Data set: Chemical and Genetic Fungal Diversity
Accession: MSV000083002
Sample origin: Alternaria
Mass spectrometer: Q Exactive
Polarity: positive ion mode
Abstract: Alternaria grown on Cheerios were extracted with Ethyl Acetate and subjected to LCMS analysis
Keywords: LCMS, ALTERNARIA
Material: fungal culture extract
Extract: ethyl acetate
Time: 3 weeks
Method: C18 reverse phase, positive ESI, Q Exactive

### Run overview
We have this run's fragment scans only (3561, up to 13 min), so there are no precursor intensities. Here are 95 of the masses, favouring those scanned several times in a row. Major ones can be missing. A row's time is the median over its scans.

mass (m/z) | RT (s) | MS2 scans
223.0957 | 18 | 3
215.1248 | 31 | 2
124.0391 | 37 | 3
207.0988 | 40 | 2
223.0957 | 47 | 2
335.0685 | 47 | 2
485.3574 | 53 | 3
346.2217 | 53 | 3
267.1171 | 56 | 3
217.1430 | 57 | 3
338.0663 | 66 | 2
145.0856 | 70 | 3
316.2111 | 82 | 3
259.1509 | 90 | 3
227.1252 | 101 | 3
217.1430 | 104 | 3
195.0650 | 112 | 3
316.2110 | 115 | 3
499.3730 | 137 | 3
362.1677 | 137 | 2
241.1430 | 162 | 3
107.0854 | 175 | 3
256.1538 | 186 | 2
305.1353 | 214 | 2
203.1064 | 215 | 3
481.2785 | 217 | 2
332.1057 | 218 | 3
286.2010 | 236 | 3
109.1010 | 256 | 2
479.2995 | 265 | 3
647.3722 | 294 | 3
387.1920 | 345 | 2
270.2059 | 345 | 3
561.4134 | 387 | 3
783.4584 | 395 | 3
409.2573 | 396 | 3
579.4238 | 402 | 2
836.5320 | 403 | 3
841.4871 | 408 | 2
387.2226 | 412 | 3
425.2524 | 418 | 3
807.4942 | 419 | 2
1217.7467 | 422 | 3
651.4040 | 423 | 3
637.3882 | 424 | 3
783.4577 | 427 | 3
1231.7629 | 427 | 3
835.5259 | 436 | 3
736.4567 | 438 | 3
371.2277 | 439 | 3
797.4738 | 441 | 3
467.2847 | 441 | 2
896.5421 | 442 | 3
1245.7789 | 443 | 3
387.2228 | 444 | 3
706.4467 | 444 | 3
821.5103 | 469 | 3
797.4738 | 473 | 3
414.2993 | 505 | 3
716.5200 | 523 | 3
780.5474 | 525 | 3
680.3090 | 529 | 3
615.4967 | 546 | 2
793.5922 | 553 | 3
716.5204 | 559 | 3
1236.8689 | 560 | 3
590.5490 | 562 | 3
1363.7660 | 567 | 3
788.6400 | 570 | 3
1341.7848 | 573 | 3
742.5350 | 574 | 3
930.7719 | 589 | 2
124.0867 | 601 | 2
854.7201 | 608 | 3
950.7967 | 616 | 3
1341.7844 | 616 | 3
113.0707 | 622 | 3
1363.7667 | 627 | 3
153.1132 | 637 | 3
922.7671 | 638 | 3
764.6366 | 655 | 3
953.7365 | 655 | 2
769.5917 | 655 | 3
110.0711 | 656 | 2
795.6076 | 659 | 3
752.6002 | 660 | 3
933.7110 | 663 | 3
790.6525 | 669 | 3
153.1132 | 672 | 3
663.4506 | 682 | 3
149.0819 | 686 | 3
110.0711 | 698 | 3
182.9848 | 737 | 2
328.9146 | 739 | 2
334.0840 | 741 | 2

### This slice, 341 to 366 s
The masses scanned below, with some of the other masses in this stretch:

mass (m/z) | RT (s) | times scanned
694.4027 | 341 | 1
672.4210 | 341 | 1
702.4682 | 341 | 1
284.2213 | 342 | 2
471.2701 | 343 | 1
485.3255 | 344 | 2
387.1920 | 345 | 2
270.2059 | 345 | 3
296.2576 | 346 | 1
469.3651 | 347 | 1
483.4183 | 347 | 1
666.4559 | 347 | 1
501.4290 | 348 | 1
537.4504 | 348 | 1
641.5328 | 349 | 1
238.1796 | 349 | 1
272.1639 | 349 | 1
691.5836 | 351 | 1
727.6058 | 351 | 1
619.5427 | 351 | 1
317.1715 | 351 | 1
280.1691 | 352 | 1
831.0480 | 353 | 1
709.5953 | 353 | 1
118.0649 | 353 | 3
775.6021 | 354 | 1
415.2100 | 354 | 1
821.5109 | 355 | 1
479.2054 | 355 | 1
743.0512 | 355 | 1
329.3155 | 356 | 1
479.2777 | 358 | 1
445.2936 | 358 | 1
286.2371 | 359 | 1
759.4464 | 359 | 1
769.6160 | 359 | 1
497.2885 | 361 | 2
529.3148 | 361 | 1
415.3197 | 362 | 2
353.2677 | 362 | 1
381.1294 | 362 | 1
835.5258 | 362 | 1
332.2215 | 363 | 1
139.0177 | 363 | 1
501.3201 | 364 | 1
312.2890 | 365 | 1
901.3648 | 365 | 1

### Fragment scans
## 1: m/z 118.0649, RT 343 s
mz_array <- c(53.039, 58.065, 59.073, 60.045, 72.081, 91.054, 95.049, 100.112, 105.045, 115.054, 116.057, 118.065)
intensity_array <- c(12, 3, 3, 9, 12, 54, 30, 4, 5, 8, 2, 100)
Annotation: The ion is C8H8N+. A better scan would help confirm this. Confidence 0.92.
Peak assignments:
- m/z 118.065 C8H8N+ (precursor)
- m/z 91.054 C7H7+
- m/z 53.039 C4H5+

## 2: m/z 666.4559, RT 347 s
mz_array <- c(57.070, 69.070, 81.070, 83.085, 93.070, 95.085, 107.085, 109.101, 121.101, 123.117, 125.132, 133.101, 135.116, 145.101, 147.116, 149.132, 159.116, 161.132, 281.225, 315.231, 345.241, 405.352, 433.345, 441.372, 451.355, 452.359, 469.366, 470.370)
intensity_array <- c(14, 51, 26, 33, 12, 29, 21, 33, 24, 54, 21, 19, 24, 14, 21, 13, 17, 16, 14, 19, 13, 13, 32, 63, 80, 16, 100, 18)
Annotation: Likely formula C37H60O9 ([M+NH4]+, ion C37H64NO9+). Confidence 0.99.
Peak assignments:
- m/z 469.366 C31H49O3+
- m/z 441.372 C30H49O2+
- m/z 345.241 C22H33O3+
- m/z 315.231 C21H31O2+
- m/z 281.225 C21H29+
- m/z 161.132 C12H17+
- m/z 159.116 C12H15+
- m/z 149.132 C11H17+
- m/z 147.116 C11H15+
- m/z 145.101 C11H13+
- m/z 135.116 C10H15+
- m/z 133.101 C10H13+
- m/z 125.132 C9H17+
- m/z 123.117 C9H15+
- m/z 109.101 C8H13+
- m/z 107.085 C8H11+
- m/z 95.085 C7H11+
- m/z 93.070 C7H9+
- m/z 83.085 C6H11+
- m/z 81.070 C6H9+
- m/z 69.070 C5H9+
- m/z 57.070 C4H9+

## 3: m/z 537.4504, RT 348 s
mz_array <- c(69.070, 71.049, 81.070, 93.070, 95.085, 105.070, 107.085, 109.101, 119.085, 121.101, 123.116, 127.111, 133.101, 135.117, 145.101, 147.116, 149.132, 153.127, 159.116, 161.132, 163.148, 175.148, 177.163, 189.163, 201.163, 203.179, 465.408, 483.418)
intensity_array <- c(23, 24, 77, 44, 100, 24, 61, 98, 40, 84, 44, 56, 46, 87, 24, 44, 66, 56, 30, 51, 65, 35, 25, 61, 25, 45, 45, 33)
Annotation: Ion formula probably C33H61O5+. This ion alone may not settle the call. Confidence 0.67.
Peak assignments:
- m/z 483.418 C33H55O2+
- m/z 465.408 C33H53O+
- m/z 203.179 C15H23+
- m/z 201.163 C15H21+
- m/z 189.163 C14H21+
- m/z 177.163 C13H21+
- m/z 175.148 C13H19+
- m/z 163.148 C12H19+
- m/z 161.132 C12H17+
- m/z 159.116 C12H15+
- m/z 153.127 C10H17O+
- m/z 149.132 C11H17+
- m/z 147.116 C11H15+
- m/z 145.101 C11H13+
- m/z 135.117 C10H15+
- m/z 133.101 C10H13+
- m/z 127.111 C8H15O+
- m/z 123.116 C9H15+
- m/z 119.085 C9H11+
- m/z 109.101 C8H13+
- m/z 107.085 C8H11+
- m/z 105.070 C8H9+
- m/z 95.085 C7H11+
- m/z 93.070 C7H9+
- m/z 81.070 C6H9+
- m/z 71.049 C4H7O+
- m/z 69.070 C5H9+

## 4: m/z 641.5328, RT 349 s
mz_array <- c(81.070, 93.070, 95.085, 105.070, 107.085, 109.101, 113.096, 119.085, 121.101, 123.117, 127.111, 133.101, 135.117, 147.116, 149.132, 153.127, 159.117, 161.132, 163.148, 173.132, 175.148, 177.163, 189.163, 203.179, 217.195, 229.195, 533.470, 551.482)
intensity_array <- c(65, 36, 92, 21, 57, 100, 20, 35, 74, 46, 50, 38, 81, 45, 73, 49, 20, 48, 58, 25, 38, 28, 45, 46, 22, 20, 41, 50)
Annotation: Ranked ion formulas (unconfirmed): C38H73O7+, score 0.79. The first would be C38H72O7 as [M+H]+. Assuming C38H73O7+: peaks explained: 551.482 C38H63O2+, 229.195 C17H25+, 217.195 C16H25+, 203.179 C15H23+, 189.163 C14H21+, 177.163 C13H21+, 175.148 C13H19+, 173.132 C13H17+, 163.148 C12H19+, 161.132 C12H17+, 159.117 C12H15+, 153.127 C10H17O+, 149.132 C11H17+, 147.116 C11H15+, 135.117 C10H15+, 133.101 C10H13+, 127.111 C8H15O+, 123.117 C9H15+, 119.085 C9H11+, 113.096 C7H13O+, 109.101 C8H13+, 107.085 C8H11+, 105.070 C8H9+, 95.085 C7H11+, 93.070 C7H9+, 81.070 C6H9+.

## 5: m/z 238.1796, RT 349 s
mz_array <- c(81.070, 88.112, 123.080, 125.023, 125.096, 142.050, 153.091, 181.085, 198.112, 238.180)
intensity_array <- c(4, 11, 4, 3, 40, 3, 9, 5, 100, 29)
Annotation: Ion formula probably C14H24NO2+. Much of the strong signal is not assigned to this ion.

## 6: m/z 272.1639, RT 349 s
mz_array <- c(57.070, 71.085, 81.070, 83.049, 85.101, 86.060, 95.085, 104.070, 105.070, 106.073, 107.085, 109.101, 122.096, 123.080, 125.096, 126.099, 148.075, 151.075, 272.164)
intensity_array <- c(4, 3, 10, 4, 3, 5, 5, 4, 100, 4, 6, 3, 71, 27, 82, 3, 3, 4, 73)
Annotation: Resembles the [M+H-H2O]+ spectrum of FA 9:2;O amide of phenethylamine (m/z 256.1696); the precursor differs by +O. That gives C17H22NO2+. Most simply an extra oxygen (hydroxylated or oxidized form), position undetermined. The scaffold is a hypothesis.
Peak assignments:
- m/z 272.164 C17H22NO2+ (precursor)
- m/z 151.075 C9H11O2+
- m/z 148.075 C9H10NO+
- m/z 125.096 C8H13O+
- m/z 123.080 C8H11O+
- m/z 122.096 C8H12N+
- m/z 109.101 C8H13+
- m/z 107.085 C8H11+
- m/z 105.070 C8H9+
- m/z 83.049 C5H7O+
- m/z 81.070 C6H9+

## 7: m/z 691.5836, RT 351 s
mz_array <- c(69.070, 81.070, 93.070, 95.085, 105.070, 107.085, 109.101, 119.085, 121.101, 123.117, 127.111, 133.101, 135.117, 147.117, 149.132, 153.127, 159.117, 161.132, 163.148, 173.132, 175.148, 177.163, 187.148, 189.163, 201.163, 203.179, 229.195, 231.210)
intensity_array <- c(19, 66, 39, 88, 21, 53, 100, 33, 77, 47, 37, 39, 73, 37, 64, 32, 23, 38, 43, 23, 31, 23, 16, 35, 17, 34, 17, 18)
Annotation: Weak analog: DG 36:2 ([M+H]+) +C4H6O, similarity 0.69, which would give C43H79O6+. Ranked ion formulas (unconfirmed): C43H79O6+, score 0.39. Low-mass fragments fit 173.132 C13H17+, 163.148 C12H19+, 161.132 C12H17+, 159.117 C12H15+, 153.127 C10H17O+, 149.132 C11H17+, 147.117 C11H15+, 135.117 C10H15+, 133.101 C10H13+, 127.111 C8H15O+, 123.117 C9H15+, 119.085 C9H11+, 109.101 C8H13+, 107.085 C8H11+, 105.070 C8H9+, 95.085 C7H11+, 93.070 C7H9+, 81.070 C6H9+, 69.070 C5H9+.

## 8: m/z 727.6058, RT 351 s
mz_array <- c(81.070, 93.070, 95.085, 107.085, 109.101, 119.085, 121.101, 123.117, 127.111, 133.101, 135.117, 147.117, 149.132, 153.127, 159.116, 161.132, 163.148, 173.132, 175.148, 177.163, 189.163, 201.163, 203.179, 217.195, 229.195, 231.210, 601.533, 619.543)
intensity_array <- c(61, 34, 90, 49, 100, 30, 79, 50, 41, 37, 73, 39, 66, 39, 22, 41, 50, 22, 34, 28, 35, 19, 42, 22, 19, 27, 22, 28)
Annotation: Ranked ion formulas (unconfirmed): C43H83O8+, score 0.87. The first would be C43H82O8 as [M+H]+. Assuming C43H83O8+: peaks explained: 231.210 C17H27+, 229.195 C17H25+, 217.195 C16H25+, 203.179 C15H23+, 201.163 C15H21+, 189.163 C14H21+, 177.163 C13H21+, 175.148 C13H19+, 173.132 C13H17+, 163.148 C12H19+, 161.132 C12H17+, 159.116 C12H15+, 153.127 C10H17O+, 149.132 C11H17+, 147.117 C11H15+, 135.117 C10H15+, 133.101 C10H13+, 127.111 C8H15O+, 123.117 C9H15+, 119.085 C9H11+, 109.101 C8H13+, 107.085 C8H11+, 95.085 C7H11+, 93.070 C7H9+, 81.070 C6H9+.

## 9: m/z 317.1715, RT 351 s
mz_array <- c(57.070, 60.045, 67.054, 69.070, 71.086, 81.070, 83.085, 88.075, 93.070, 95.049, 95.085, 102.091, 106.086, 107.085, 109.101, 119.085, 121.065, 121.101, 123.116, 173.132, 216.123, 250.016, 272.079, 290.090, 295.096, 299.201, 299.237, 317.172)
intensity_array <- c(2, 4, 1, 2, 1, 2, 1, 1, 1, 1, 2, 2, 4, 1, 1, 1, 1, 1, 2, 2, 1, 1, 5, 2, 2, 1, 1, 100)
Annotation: Low-mass fragments fit 173.132 C13H17+, 123.116 C9H15+, 121.065 C8H9O+, 119.085 C9H11+, 109.101 C8H13+, 107.085 C8H11+, 106.086 C4H12NO2+, 102.091 C5H12NO+, 95.085 C7H11+, 95.049 C6H7O+, 93.070 C7H9+, 88.075 C4H10NO+, 83.085 C6H11+, 81.070 C6H9+, 71.086 C5H11+, 69.070 C5H9+, 67.054 C5H7+, 60.045 C2H6NO+, 57.070 C4H9+.

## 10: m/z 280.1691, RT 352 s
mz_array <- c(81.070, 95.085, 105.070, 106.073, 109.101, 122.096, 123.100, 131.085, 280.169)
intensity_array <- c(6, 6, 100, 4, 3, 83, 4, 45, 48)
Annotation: Likely formula C19H21NO ([M+H]+, ion C19H22NO+). Confidence 0.99.
Ranked candidates for C19H21NO [M+H]+:
- 2-(2,3-dihydro-1H-inden-5-yl)-N-(2-phenylethyl)acetamide, O=C(Cc1ccc2c(c1)CCC2)NCCc1ccccc1 13%
- not listed 87%
Peak assignments:
- m/z 280.169 C19H22NO+ (precursor)
- m/z 131.085 C10H11+
- m/z 122.096 C8H12N+
- m/z 105.070 C8H9+
- m/z 95.085 C7H11+
- m/z 81.070 C6H9+

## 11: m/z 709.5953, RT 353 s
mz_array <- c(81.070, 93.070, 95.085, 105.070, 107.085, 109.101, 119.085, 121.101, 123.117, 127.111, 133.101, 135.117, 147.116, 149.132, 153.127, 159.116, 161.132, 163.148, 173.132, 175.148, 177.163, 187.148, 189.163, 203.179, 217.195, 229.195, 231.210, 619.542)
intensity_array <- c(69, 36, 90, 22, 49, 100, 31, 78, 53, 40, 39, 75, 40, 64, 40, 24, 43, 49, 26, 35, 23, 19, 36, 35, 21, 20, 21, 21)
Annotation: Ranked ion formulas (unconfirmed): C43H81O7+, score 0.87. The first would be C43H80O7 as [M+H]+. Assuming C43H81O7+: peaks explained: 619.542 C43H71O2+, 231.210 C17H27+, 229.195 C17H25+, 217.195 C16H25+, 203.179 C15H23+, 189.163 C14H21+, 187.148 C14H19+, 177.163 C13H21+, 175.148 C13H19+, 173.132 C13H17+, 163.148 C12H19+, 161.132 C12H17+, 159.116 C12H15+, 153.127 C10H17O+, 149.132 C11H17+, 147.116 C11H15+, 135.117 C10H15+, 133.101 C10H13+, 127.111 C8H15O+, 123.117 C9H15+, 119.085 C9H11+, 109.101 C8H13+, 107.085 C8H11+, 105.070 C8H9+, 95.085 C7H11+, 93.070 C7H9+, 81.070 C6H9+.

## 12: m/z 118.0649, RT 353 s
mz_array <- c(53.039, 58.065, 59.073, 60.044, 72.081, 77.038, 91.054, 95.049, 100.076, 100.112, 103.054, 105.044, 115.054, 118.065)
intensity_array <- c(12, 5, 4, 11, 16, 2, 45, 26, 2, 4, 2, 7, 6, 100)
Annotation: The ion is C8H8N+.

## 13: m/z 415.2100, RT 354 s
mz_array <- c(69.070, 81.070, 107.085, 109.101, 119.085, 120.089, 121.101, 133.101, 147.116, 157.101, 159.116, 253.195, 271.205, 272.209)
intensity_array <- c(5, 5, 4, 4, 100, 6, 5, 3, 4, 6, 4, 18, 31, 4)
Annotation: The ion is C24H31O6+. A better scan would help confirm this. Confidence 0.92.
Peak assignments:
- m/z 271.205 C19H27O+
- m/z 253.195 C19H25+
- m/z 157.101 C12H13+
- m/z 119.085 C9H11+
- m/z 107.085 C8H11+
- m/z 81.070 C6H9+
- m/z 69.070 C5H9+

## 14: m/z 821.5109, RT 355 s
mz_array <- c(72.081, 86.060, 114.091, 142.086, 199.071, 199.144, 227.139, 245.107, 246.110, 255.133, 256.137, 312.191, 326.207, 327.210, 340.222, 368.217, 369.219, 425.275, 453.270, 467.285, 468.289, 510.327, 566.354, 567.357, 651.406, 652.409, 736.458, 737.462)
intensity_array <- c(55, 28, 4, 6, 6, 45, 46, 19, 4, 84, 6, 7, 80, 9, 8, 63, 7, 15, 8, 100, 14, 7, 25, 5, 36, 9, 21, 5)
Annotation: Low-mass fragments fit 142.086 C7H12NO2+, 86.060 C4H8NO+, 72.081 C4H10N+.

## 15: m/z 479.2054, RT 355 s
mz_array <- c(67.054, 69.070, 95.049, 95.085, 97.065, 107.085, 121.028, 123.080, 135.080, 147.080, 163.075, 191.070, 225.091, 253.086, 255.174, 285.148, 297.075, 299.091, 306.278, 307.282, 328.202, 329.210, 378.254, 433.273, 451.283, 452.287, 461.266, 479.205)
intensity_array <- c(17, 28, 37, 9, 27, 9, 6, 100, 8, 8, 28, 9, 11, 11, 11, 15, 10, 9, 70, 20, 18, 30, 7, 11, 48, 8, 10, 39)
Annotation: [M+H-H2O]+ of C28H32O8; best candidate, uncertain: bisorbibutenolide, CC=CC=CC(=O)C1C(C2(C)OC(=O)C(C)=C2O)C2C(=C(O)C=CC=CC)C(=O)C1(C)C(=O)C2(C)O. A better scan would help confirm this. Confidence 0.70.
Ranked candidates for C28H32O8 [M+H-H2O]+:
- bisorbibutenolide, CC=CC=CC(=O)C1C(C2(C)OC(=O)C(C)=C2O)C2C(=C(O)C=CC=CC)C(=O)C1(C)C(=O)C2(C)O 70%
- not listed 30%
Peak assignments:
- m/z 479.205 C28H31O7+ (precursor)
- m/z 299.091 C17H15O5+
- m/z 297.075 C17H13O5+
- m/z 285.148 C18H21O3+
- m/z 255.174 C18H23O+
- m/z 253.086 C16H13O3+
- m/z 225.091 C15H13O2+
- m/z 191.070 C11H11O3+
- m/z 163.075 C10H11O2+
- m/z 147.080 C10H11O+
- m/z 135.080 C9H11O+
- m/z 123.080 C8H11O+
- m/z 121.028 C7H5O2+
- m/z 107.085 C8H11+
- m/z 97.065 C6H9O+
- m/z 95.085 C7H11+
- m/z 95.049 C6H7O+
- m/z 69.070 C5H9+
- m/z 67.054 C5H7+

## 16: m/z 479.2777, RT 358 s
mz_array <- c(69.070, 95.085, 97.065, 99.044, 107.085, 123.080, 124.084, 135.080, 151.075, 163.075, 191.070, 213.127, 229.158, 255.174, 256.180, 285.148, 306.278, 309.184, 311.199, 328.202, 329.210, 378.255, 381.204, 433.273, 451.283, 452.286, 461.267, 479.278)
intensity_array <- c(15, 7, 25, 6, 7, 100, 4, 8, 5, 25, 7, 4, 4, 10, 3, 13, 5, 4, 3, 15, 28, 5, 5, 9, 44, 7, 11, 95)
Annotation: Formula only (level 4): ion C30H39O5+; adduct uncertain.
Peak assignments:
- m/z 479.278 C30H39O5+ (precursor)
- m/z 461.267 C30H37O4+
- m/z 451.283 C29H39O4+
- m/z 433.273 C29H37O3+
- m/z 381.204 C24H29O4+
- m/z 329.210 C21H29O3+
- m/z 328.202 C21H28O3+•
- m/z 309.184 C21H25O2+
- m/z 285.148 C18H21O3+
- m/z 255.174 C18H23O+
- m/z 213.127 C15H17O+
- m/z 191.070 C11H11O3+
- m/z 163.075 C10H11O2+
- m/z 151.075 C9H11O2+
- m/z 135.080 C9H11O+
- m/z 123.080 C8H11O+
- m/z 107.085 C8H11+
- m/z 99.044 C5H7O2+
- m/z 97.065 C6H9O+
- m/z 95.085 C7H11+
- m/z 69.070 C5H9+

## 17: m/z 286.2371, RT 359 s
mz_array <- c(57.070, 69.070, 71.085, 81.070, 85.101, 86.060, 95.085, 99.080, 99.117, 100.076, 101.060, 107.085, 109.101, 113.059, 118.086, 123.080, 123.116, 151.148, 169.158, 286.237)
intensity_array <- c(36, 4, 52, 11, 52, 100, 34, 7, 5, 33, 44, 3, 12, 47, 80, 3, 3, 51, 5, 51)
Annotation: Likely formula C16H31NO3 ([M+H]+, ion C16H32NO3+). Confidence 0.97.
Peak assignments:
- m/z 286.237 C16H32NO3+ (precursor)
- m/z 169.158 C11H21O+
- m/z 151.148 C11H19+
- m/z 118.086 C5H12NO2+
- m/z 113.059 C6H9O2+
- m/z 109.101 C8H13+
- m/z 101.060 C5H9O2+
- m/z 100.076 C5H10NO+
- m/z 99.117 C7H15+
- m/z 99.080 C6H11O+
- m/z 95.085 C7H11+
- m/z 86.060 C4H8NO+
- m/z 85.101 C6H13+
- m/z 81.070 C6H9+
- m/z 71.085 C5H11+
- m/z 57.070 C4H9+

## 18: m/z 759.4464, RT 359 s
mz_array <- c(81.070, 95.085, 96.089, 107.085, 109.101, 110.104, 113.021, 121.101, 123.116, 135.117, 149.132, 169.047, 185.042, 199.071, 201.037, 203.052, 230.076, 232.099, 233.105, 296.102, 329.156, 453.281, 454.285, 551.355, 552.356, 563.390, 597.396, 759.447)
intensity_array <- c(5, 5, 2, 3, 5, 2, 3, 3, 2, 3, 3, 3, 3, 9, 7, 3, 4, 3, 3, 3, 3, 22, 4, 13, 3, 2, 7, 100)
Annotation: Mass differences fit C6H10O5 to 597.396. Low-mass fragments fit 149.132 C11H17+, 135.117 C10H15+, 123.116 C9H15+, 109.101 C8H13+, 107.085 C8H11+, 95.085 C7H11+, 81.070 C6H9+.

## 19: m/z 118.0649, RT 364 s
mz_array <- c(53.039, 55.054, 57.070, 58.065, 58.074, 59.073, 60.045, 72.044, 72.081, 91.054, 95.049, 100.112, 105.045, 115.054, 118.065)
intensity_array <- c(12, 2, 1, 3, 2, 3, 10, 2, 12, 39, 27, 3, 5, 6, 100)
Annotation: The ion is C8H8N+. A better scan would help confirm this.

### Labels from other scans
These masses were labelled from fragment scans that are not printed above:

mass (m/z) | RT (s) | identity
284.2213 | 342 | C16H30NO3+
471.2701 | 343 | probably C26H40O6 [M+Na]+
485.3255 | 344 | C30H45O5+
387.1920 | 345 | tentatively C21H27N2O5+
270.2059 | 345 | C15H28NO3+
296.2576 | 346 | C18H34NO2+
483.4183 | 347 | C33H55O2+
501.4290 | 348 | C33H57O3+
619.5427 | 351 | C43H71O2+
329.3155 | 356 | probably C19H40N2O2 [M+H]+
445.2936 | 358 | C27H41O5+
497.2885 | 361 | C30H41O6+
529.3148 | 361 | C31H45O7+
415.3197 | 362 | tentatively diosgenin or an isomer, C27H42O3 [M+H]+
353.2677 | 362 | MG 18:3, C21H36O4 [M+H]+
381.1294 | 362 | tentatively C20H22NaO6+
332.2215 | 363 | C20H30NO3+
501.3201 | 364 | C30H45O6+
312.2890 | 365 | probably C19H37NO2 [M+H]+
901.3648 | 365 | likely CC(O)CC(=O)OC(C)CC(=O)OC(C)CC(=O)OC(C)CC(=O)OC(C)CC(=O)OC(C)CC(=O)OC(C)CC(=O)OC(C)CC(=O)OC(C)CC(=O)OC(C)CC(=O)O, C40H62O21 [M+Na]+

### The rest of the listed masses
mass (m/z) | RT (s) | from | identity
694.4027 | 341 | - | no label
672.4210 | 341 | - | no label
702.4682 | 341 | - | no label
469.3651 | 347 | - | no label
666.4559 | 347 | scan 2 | probably C37H60O9 [M+NH4]+
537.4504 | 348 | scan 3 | tentatively C33H61O5+
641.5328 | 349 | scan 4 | no label
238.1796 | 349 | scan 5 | tentatively C14H24NO2+ (the spectrum may be mixed)
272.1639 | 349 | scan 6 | C17H22NO2+
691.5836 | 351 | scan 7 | no label
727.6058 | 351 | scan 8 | no label
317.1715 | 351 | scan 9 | no label
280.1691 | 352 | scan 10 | probably C19H21NO [M+H]+
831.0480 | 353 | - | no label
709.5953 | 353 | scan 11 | no label
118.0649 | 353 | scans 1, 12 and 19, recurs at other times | probably C8H8N+ (perhaps background, or a peak's tail)
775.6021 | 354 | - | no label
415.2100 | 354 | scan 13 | probably C24H31O6+
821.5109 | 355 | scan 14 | no label
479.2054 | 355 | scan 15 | tentatively bisorbibutenolide, C28H32O8 [M+H-H2O]+
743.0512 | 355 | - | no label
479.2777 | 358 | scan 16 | C30H39O5+
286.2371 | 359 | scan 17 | probably C16H31NO3 [M+H]+
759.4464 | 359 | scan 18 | no label
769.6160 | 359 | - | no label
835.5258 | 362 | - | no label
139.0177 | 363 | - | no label